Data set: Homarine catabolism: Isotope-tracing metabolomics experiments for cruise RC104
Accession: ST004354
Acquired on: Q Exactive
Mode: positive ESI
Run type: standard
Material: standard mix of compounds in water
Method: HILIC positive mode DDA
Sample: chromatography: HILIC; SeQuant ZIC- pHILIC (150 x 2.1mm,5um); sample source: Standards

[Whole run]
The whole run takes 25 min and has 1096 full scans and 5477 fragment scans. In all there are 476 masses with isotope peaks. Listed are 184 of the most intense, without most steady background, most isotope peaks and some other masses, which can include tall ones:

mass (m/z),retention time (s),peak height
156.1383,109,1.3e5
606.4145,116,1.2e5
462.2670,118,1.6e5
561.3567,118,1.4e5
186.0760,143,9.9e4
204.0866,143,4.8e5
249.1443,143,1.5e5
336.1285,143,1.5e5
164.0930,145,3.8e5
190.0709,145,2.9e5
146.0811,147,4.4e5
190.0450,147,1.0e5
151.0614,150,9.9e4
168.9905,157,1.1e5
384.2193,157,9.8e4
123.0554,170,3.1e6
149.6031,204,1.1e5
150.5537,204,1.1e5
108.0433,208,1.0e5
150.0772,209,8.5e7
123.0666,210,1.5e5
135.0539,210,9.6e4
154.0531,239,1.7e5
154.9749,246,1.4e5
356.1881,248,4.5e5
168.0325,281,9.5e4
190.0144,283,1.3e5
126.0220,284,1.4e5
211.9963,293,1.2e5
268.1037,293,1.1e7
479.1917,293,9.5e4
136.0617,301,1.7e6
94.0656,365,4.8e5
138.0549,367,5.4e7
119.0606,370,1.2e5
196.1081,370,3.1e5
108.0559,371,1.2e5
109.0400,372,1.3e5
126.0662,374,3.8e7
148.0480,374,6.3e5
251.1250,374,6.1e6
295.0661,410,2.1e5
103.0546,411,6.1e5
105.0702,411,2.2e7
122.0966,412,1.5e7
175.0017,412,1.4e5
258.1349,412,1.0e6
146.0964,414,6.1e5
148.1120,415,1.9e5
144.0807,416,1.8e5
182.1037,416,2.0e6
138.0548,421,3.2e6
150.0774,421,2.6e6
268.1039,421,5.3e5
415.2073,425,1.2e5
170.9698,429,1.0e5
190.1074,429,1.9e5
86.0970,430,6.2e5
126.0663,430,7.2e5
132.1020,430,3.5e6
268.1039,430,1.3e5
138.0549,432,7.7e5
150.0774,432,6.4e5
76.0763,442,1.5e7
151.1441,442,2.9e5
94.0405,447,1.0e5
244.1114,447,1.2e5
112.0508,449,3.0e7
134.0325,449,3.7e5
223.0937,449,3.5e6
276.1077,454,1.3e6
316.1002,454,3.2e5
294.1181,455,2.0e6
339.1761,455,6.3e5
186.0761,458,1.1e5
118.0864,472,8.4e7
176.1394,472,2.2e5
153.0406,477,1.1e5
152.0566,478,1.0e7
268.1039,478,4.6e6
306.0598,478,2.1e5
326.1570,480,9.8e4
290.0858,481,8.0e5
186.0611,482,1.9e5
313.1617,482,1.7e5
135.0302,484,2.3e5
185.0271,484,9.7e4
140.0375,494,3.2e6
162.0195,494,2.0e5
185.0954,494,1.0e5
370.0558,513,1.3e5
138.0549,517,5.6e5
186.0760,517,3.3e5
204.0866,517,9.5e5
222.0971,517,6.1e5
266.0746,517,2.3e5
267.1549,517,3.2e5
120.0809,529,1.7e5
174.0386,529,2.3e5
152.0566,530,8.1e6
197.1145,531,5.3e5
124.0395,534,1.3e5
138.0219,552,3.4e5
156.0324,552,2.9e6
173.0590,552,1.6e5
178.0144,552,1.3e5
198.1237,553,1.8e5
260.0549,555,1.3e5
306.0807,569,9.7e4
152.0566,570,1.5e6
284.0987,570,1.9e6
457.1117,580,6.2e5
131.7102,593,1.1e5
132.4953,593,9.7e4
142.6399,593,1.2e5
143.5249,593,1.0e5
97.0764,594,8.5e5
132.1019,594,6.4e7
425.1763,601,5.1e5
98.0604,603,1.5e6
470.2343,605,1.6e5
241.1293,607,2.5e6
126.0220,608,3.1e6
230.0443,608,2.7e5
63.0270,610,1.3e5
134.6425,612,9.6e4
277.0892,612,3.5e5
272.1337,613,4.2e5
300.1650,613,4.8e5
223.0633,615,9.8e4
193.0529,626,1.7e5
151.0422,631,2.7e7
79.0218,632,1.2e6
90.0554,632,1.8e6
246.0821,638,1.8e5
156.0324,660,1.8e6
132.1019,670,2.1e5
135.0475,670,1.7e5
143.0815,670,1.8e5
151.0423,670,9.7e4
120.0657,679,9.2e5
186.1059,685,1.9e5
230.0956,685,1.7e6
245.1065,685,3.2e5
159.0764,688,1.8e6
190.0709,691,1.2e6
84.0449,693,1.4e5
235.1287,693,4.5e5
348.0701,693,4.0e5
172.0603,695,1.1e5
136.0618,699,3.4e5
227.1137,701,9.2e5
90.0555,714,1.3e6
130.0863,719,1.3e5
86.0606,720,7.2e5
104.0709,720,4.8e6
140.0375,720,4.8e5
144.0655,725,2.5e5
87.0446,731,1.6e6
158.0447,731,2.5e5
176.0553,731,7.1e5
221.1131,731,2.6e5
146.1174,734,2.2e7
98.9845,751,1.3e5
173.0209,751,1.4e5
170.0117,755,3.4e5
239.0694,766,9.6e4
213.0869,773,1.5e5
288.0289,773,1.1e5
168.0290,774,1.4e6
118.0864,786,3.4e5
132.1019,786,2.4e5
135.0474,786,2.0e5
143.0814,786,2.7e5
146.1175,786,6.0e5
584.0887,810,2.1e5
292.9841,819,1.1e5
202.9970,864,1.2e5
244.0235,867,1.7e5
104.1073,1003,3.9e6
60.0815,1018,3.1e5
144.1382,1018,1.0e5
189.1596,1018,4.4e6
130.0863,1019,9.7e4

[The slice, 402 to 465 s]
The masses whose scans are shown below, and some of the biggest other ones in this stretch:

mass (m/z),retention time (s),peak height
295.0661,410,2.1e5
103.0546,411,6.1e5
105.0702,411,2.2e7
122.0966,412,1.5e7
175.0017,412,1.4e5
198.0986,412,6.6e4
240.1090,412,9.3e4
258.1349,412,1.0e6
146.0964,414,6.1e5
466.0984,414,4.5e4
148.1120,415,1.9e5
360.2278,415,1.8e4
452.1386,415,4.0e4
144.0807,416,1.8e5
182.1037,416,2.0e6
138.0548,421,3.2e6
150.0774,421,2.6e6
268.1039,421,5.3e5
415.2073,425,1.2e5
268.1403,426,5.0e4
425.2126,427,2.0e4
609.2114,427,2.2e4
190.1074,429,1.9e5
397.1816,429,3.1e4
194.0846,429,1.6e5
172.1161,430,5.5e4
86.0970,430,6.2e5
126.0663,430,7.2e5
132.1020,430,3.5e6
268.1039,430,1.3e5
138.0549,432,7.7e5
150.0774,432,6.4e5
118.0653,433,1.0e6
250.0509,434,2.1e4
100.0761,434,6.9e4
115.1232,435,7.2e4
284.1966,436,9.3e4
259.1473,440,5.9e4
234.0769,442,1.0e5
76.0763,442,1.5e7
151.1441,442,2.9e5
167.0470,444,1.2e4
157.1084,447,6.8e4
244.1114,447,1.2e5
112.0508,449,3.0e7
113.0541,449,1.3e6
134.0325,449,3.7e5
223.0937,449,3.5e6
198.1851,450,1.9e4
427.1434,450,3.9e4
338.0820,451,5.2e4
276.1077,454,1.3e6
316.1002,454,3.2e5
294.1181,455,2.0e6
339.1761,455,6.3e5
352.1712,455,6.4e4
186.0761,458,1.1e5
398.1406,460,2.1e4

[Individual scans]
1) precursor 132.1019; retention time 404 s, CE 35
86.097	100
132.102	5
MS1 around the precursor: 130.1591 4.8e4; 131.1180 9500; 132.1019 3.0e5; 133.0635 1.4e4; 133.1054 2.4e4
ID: Likely formula C6H13NO2 ([M+H]+, ion C6H14NO2+). Class: Carboxylic acids and derivatives. This scan alone may not settle the call.
Peak formulas, by exact mass: 86.097 = C5H12N+ loss of CH2O2; 132.102 = C6H14NO2+ (precursor)

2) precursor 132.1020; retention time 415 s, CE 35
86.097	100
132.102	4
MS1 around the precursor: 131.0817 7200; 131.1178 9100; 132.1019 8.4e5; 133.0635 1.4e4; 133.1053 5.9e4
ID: Likely formula C6H13NO2 ([M+H]+, ion C6H14NO2+). Class: Carboxylic acids and derivatives. This scan alone may not settle the call.
Candidates for C6H13NO2 [M+H]+, with the chance of each: Isoleucine, CCC(C)C(N)C(=O)O, p=0.27; Leucine, CC(C)CC(N)C(=O)O, p=0.04; none of these, p=0.69
Peak formulas, by exact mass: 86.097 = C5H12N+ loss of CH2O2; 132.102 = C6H14NO2+ (precursor)

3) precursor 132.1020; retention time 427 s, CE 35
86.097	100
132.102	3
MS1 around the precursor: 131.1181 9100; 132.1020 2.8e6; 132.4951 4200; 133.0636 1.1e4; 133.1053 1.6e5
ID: Likely formula C6H13NO2 ([M+H]+, ion C6H14NO2+). Class: Carboxylic acids and derivatives. This scan alone may not settle the call.
Candidates for C6H13NO2 [M+H]+, with the chance of each: Isoleucine, CCC(C)C(N)C(=O)O, p=0.48; Leucine, CC(C)CC(N)C(=O)O, p=0.08; Norleucine, CCCCC(N)C(=O)O, p=0.03; none of these, p=0.41
Peak formulas, by exact mass: 86.097 = C5H12N+ loss of CH2O2; 132.102 = C6H14NO2+ (precursor)

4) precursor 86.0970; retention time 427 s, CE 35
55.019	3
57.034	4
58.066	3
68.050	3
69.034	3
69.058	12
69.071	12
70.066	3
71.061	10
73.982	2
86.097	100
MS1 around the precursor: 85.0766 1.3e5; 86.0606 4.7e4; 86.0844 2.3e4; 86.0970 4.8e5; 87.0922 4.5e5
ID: This mass peaks at the same time as that of scan 1, whose fragments include this mass, so it may be a piece formed before the scan. Without that clue: Likely formula C5H11N ([M+H]+, ion C5H12N+).

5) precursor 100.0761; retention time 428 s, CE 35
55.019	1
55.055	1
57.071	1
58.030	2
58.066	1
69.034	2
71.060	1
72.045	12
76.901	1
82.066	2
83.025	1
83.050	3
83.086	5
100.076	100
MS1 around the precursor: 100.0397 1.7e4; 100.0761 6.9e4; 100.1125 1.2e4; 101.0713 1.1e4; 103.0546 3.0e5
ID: Likely formula C5H9NO ([M+H]+, ion C5H10NO+).
Candidates for C5H9NO [M+H]+, with the chance of each: Butyl isocyanate, CCCCN=C=O, p=0.17; 4-ethylazetidin-2-one, CCC1CC(=O)N1, p=0.07; none of these, p=0.76
Peak formulas, by exact mass: 55.019 = C3H3O+ loss of C2H7N; 55.055 = C4H7+ loss of CH3NO; 57.071 = C4H9+ loss of HNCO; 58.030 = C2H4NO+ loss of C3H6; 58.066 = C3H8N+ loss of C2H2O; 69.034 = C4H5O+ loss of CH5N; 72.045 = C3H6NO+ loss of C2H4; 82.066 = C5H8N+ loss of H2O; 83.050 = C5H7O+ loss of NH3; 100.076 = C5H10NO+ (precursor)

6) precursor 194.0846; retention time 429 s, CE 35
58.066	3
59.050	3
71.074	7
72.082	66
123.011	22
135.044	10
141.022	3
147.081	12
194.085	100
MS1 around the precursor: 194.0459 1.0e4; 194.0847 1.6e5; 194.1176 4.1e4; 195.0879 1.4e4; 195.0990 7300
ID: Ion formula probably C7H16NO3S+.
Peak formulas, by exact mass: 58.066 = C3H8N+; 72.082 = C4H10N+; 123.011 = C3H7O3S+ loss of C4H9N; 194.085 = C7H16NO3S+ (precursor)

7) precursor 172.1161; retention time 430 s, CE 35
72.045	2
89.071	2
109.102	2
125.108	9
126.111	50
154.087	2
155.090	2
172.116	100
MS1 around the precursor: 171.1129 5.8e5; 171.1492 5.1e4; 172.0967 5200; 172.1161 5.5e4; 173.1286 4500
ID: Composition C8H15N2O2+; not identified further. The selected precursor is its M+1 isotope peak.

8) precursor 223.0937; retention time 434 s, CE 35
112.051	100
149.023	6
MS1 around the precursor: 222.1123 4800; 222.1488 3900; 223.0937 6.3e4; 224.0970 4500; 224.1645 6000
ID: Likely Cytosine, N=c1ccnc(O)[nH]1 (C4H5N3O, [2M+H]+). Class: Diazines. This ion alone may not settle the call.
Peak formulas, by exact mass: 112.051 = C4H6N3O+

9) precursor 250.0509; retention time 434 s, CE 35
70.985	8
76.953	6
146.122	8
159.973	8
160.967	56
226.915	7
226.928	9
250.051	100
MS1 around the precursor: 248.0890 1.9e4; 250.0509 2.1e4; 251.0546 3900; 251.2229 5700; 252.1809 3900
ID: Composition C7H17KNO4S+; not identified further. This ion alone may not settle the call.
Peak formulas, by exact mass: 160.967 = C3H6KO3S+ loss of C4H11NO; 250.051 = C7H17KNO4S+ (precursor)

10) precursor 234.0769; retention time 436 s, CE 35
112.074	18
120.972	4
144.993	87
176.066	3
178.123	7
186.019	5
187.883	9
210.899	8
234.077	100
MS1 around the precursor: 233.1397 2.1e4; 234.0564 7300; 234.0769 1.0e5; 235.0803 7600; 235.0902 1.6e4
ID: [M+Na]+ of C7H17NO4S; best candidate, uncertain: C[N+](C)(CCO)CCCS(=O)(=O)[O-]. Class: Organic sulfonic acids and derivatives.
Candidates for C7H17NO4S [M+Na]+, with the chance of each: C[N+](C)(CCO)CCCS(=O)(=O)[O-], p=0.54; none of these, p=0.46
Peak formulas, by exact mass: 112.074 = C4H11NNaO+; 144.993 = C3H6NaO3S+ loss of C4H11NO; 234.077 = C7H17NNaO4S+ (precursor)

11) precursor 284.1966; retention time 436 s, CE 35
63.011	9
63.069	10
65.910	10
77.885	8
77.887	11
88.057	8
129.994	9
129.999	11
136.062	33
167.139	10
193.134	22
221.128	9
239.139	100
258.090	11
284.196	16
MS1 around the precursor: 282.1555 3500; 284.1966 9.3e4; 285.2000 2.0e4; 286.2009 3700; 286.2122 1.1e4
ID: Ion formula probably C14H26N3O3+. This scan alone may not settle the call.
Peak formulas, by exact mass: 193.134 = C11H17N2O+ loss of C3H9NO2; 221.128 = C12H17N2O2+; 239.139 = C12H19N2O3+ loss of C2H7N; 284.196 = C14H26N3O3+ (precursor)

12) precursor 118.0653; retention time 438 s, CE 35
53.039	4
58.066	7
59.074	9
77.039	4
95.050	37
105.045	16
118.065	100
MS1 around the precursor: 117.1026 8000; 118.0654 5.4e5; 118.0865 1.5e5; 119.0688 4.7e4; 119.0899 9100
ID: Ion formula probably C8H8N+.

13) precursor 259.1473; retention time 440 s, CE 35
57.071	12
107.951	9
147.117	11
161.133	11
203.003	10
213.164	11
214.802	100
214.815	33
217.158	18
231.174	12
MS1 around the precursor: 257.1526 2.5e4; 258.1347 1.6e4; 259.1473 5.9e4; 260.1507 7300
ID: Not annotated.

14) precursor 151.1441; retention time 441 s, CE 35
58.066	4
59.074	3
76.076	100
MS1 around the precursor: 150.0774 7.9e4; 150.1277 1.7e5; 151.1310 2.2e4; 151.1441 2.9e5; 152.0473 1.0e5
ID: Composition C6H19N2O2+; not identified further. Class: Organonitrogen compounds.
Peak formulas, by exact mass: 76.076 = C3H10NO+ loss of C3H9NO

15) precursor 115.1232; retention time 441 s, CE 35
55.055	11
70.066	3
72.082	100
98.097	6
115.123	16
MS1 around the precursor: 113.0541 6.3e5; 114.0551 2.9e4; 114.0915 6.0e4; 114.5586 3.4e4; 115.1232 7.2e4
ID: Likely formula C6H14N2 ([M+H]+, ion C6H15N2+).
Candidates for C6H14N2 [M+H]+, with the chance of each: 2,4,5-trimethylimidazolidine, CC1NC(C)C(C)N1, p=0.05; 2-methyl-1,3-diazepane, CC1NCCCCN1, p=0.04; N'-ethenylbutane-1,4-diamine, C=CNCCCCN, p=0.04; 2-(aziridin-1-yl)-2-methylpropan-1-amine, CC(C)(CN)N1CC1, p=0.03; none of these, p=0.84
Peak formulas, by exact mass: 55.055 = C4H7+ loss of C2H8N2; 72.082 = C4H10N+ loss of C2H5N; 98.097 = C6H12N+ loss of NH3; 115.123 = C6H15N2+ (precursor)

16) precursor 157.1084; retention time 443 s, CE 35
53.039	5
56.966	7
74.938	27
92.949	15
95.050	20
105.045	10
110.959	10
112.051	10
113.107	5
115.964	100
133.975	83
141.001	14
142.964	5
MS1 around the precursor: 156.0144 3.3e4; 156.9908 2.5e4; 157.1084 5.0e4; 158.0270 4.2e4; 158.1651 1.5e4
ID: Small ions: 113.107 C6H13N2+, 112.051 C4H6N3O+.

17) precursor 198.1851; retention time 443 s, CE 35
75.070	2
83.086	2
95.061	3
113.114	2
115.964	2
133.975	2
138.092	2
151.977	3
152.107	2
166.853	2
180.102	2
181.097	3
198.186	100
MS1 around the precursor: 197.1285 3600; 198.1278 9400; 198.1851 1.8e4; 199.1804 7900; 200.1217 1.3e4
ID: Composition C12H24NO+; not identified further. This scan alone may not settle the call.

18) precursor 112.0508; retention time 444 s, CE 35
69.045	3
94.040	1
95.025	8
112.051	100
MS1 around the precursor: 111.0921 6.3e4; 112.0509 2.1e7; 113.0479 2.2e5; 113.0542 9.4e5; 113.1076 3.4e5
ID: Appears at about the same time as scan 8, and together they fit one molecule, C4H5N3O, as [2M+H]+ there and [M+H]+ here. Likely Cytosine, N=c1ccnc(O)[nH]1 (C4H5N3O, [M+H]+). Class: Diazines.
Candidates for C4H5N3O [M+H]+, with the chance of each: Cytosine, N=c1ccnc(O)[nH]1, p=0.71; none of these, p=0.29
Peak formulas, by exact mass: 69.045 = C3H5N2+ loss of HNCO; 94.040 = C4H4N3+ loss of H2O; 95.025 = C4H3N2O+ loss of NH3; 112.051 = C4H6N3O+ (precursor)

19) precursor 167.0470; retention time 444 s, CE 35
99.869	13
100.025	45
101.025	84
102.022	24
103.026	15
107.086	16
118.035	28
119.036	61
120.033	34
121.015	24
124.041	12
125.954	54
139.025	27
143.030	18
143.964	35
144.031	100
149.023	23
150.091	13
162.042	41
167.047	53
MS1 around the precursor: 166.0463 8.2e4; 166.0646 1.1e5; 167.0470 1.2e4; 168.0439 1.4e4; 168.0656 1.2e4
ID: No annotation. The spectrum may be mixed.

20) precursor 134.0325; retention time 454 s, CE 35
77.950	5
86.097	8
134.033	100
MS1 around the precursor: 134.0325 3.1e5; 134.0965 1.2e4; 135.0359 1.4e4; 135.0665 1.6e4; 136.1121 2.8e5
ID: This mass peaks at the same time as that of scan 8, and the two masses fit one molecule, C4H5N3O, as [2M+H]+ there and [M+Na]+ here. So this ion is probably C4H5N3NaO+.

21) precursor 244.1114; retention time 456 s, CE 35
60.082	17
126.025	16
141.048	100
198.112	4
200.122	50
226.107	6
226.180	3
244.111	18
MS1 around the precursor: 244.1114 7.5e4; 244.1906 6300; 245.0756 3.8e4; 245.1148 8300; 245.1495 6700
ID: Likely S-methyl-ergothioneine, CSc1ncc(CC(C(=O)[O-])[N+](C)(C)C)[nH]1 (C10H17N3O2S, [M+H]+). Class: Carboxylic acids and derivatives.
Candidates for C10H17N3O2S [M+H]+, with the chance of each: S-methyl-ergothioneine, CSc1ncc(CC(C(=O)[O-])[N+](C)(C)C)[nH]1, p=0.80; none of these, p=0.20
Peak formulas, by exact mass: 60.082 = C3H10N+ protonated trimethylamine; 126.025 = C5H6N2S+•; 141.048 = C6H9N2S+; 200.122 = C9H18N3S+ loss of CO2; 244.111 = C10H18N3O2S+ (precursor)

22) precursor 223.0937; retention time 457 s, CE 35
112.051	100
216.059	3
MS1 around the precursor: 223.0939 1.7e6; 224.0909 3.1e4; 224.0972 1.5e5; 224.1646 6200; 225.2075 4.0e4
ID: Likely Cytosine, N=c1ccnc(O)[nH]1 (C4H5N3O, [2M+H]+). Class: Diazines. This ion alone may not settle the call.
Peak formulas, by exact mass: 112.051 = C4H6N3O+

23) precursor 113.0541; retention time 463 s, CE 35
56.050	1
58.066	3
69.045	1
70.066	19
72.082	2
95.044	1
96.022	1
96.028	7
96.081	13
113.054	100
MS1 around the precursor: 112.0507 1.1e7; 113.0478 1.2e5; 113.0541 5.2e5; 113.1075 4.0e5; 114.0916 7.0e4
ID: Losses from the precursor: NH3 to 96.028. The spectrum may be mixed.

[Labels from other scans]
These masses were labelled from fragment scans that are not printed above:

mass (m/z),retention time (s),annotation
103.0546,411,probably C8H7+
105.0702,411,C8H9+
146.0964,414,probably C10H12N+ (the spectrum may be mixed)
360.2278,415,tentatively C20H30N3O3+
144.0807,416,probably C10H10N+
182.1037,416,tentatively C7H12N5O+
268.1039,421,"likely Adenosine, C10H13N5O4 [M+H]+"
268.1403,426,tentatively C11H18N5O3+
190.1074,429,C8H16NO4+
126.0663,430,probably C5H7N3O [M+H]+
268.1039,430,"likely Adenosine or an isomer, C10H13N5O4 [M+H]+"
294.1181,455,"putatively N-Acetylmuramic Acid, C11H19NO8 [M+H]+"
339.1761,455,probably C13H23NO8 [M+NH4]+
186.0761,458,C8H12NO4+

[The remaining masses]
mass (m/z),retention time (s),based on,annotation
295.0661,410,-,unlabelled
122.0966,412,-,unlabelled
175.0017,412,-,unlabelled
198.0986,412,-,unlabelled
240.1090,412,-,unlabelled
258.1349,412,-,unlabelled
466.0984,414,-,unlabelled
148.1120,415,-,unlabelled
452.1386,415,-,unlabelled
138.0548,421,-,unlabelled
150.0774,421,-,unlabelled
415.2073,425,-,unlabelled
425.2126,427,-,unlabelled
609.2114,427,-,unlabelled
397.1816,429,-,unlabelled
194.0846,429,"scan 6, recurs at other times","tentatively C7H16NO3S+ (perhaps background, or a peak's tail)"
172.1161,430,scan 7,perhaps an isotope peak of C8H15N2O2+
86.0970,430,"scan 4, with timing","C5H12N+, probably an in-source fragment of the molecule that gives 132.1020 (C6H13NO2)"
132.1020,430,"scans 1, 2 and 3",probably C6H13NO2 [M+H]+
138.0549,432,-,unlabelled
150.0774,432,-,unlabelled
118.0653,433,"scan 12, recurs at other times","tentatively C8H8N+ (perhaps background, or a peak's tail)"
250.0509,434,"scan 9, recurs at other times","probably C7H17KNO4S+ (perhaps background, or a peak's tail)"
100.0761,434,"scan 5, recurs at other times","probably C5H9NO [M+H]+ (perhaps background, or a peak's tail)"
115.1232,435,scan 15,probably C6H14N2 [M+H]+
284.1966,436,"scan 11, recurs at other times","tentatively C14H26N3O3+ (perhaps background, or a peak's tail)"
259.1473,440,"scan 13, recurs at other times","unlabelled (perhaps background, or a peak's tail)"
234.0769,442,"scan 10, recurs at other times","tentatively C[N+](C)(CCO)CCCS(=O)(=O)[O-], C7H17NO4S [M+Na]+, usually a lab contaminant (perhaps background, or a peak's tail)"
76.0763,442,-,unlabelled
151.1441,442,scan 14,C6H19N2O2+
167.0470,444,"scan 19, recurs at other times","unlabelled (perhaps background, or a peak's tail)"
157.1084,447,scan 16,unlabelled
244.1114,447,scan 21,"likely S-methyl-ergothioneine, C10H17N3O2S [M+H]+"
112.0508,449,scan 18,"likely Cytosine, C4H5N3O [M+H]+"
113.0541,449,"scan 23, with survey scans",probably an isotope peak of 112.0508
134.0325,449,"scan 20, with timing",probably [M+Na]+ of the molecule that gives 112.0508 (likely Cytosine)
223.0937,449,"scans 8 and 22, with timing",probably [2M+H]+ of the molecule that gives 112.0508 (likely Cytosine)
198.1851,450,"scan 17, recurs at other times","probably C12H24NO+ (perhaps background, or a peak's tail)"
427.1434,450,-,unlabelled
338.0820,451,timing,probably [M+2Na-H]+ of the molecule that gives 294.1181 (putatively N-Acetylmuramic Acid)
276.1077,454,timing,probably [M+H-H2O]+ of the molecule that gives 294.1181 (putatively N-Acetylmuramic Acid)
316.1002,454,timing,probably [M+Na]+ of the molecule that gives 294.1181 (putatively N-Acetylmuramic Acid)
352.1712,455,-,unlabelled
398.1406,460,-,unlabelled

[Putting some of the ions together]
- At 430 s, 2 masses probably come from one molecule, C6H13NO2: 132.1020 [M+H]+ and 86.0970 fragment.
- At 449 s, 3 masses probably come from one molecule, likely Cytosine (C4H5N3O): 112.0508 [M+H]+, 134.0325 [M+Na]+ and 223.0937 [2M+H]+.
- At 455 s, 4 masses probably come from one molecule, putatively N-Acetylmuramic Acid (C11H19NO8): 294.1181 [M+H]+, 316.1002 [M+Na]+, 276.1077 [M+H-H2O]+ and 338.0820 [M+2Na-H]+.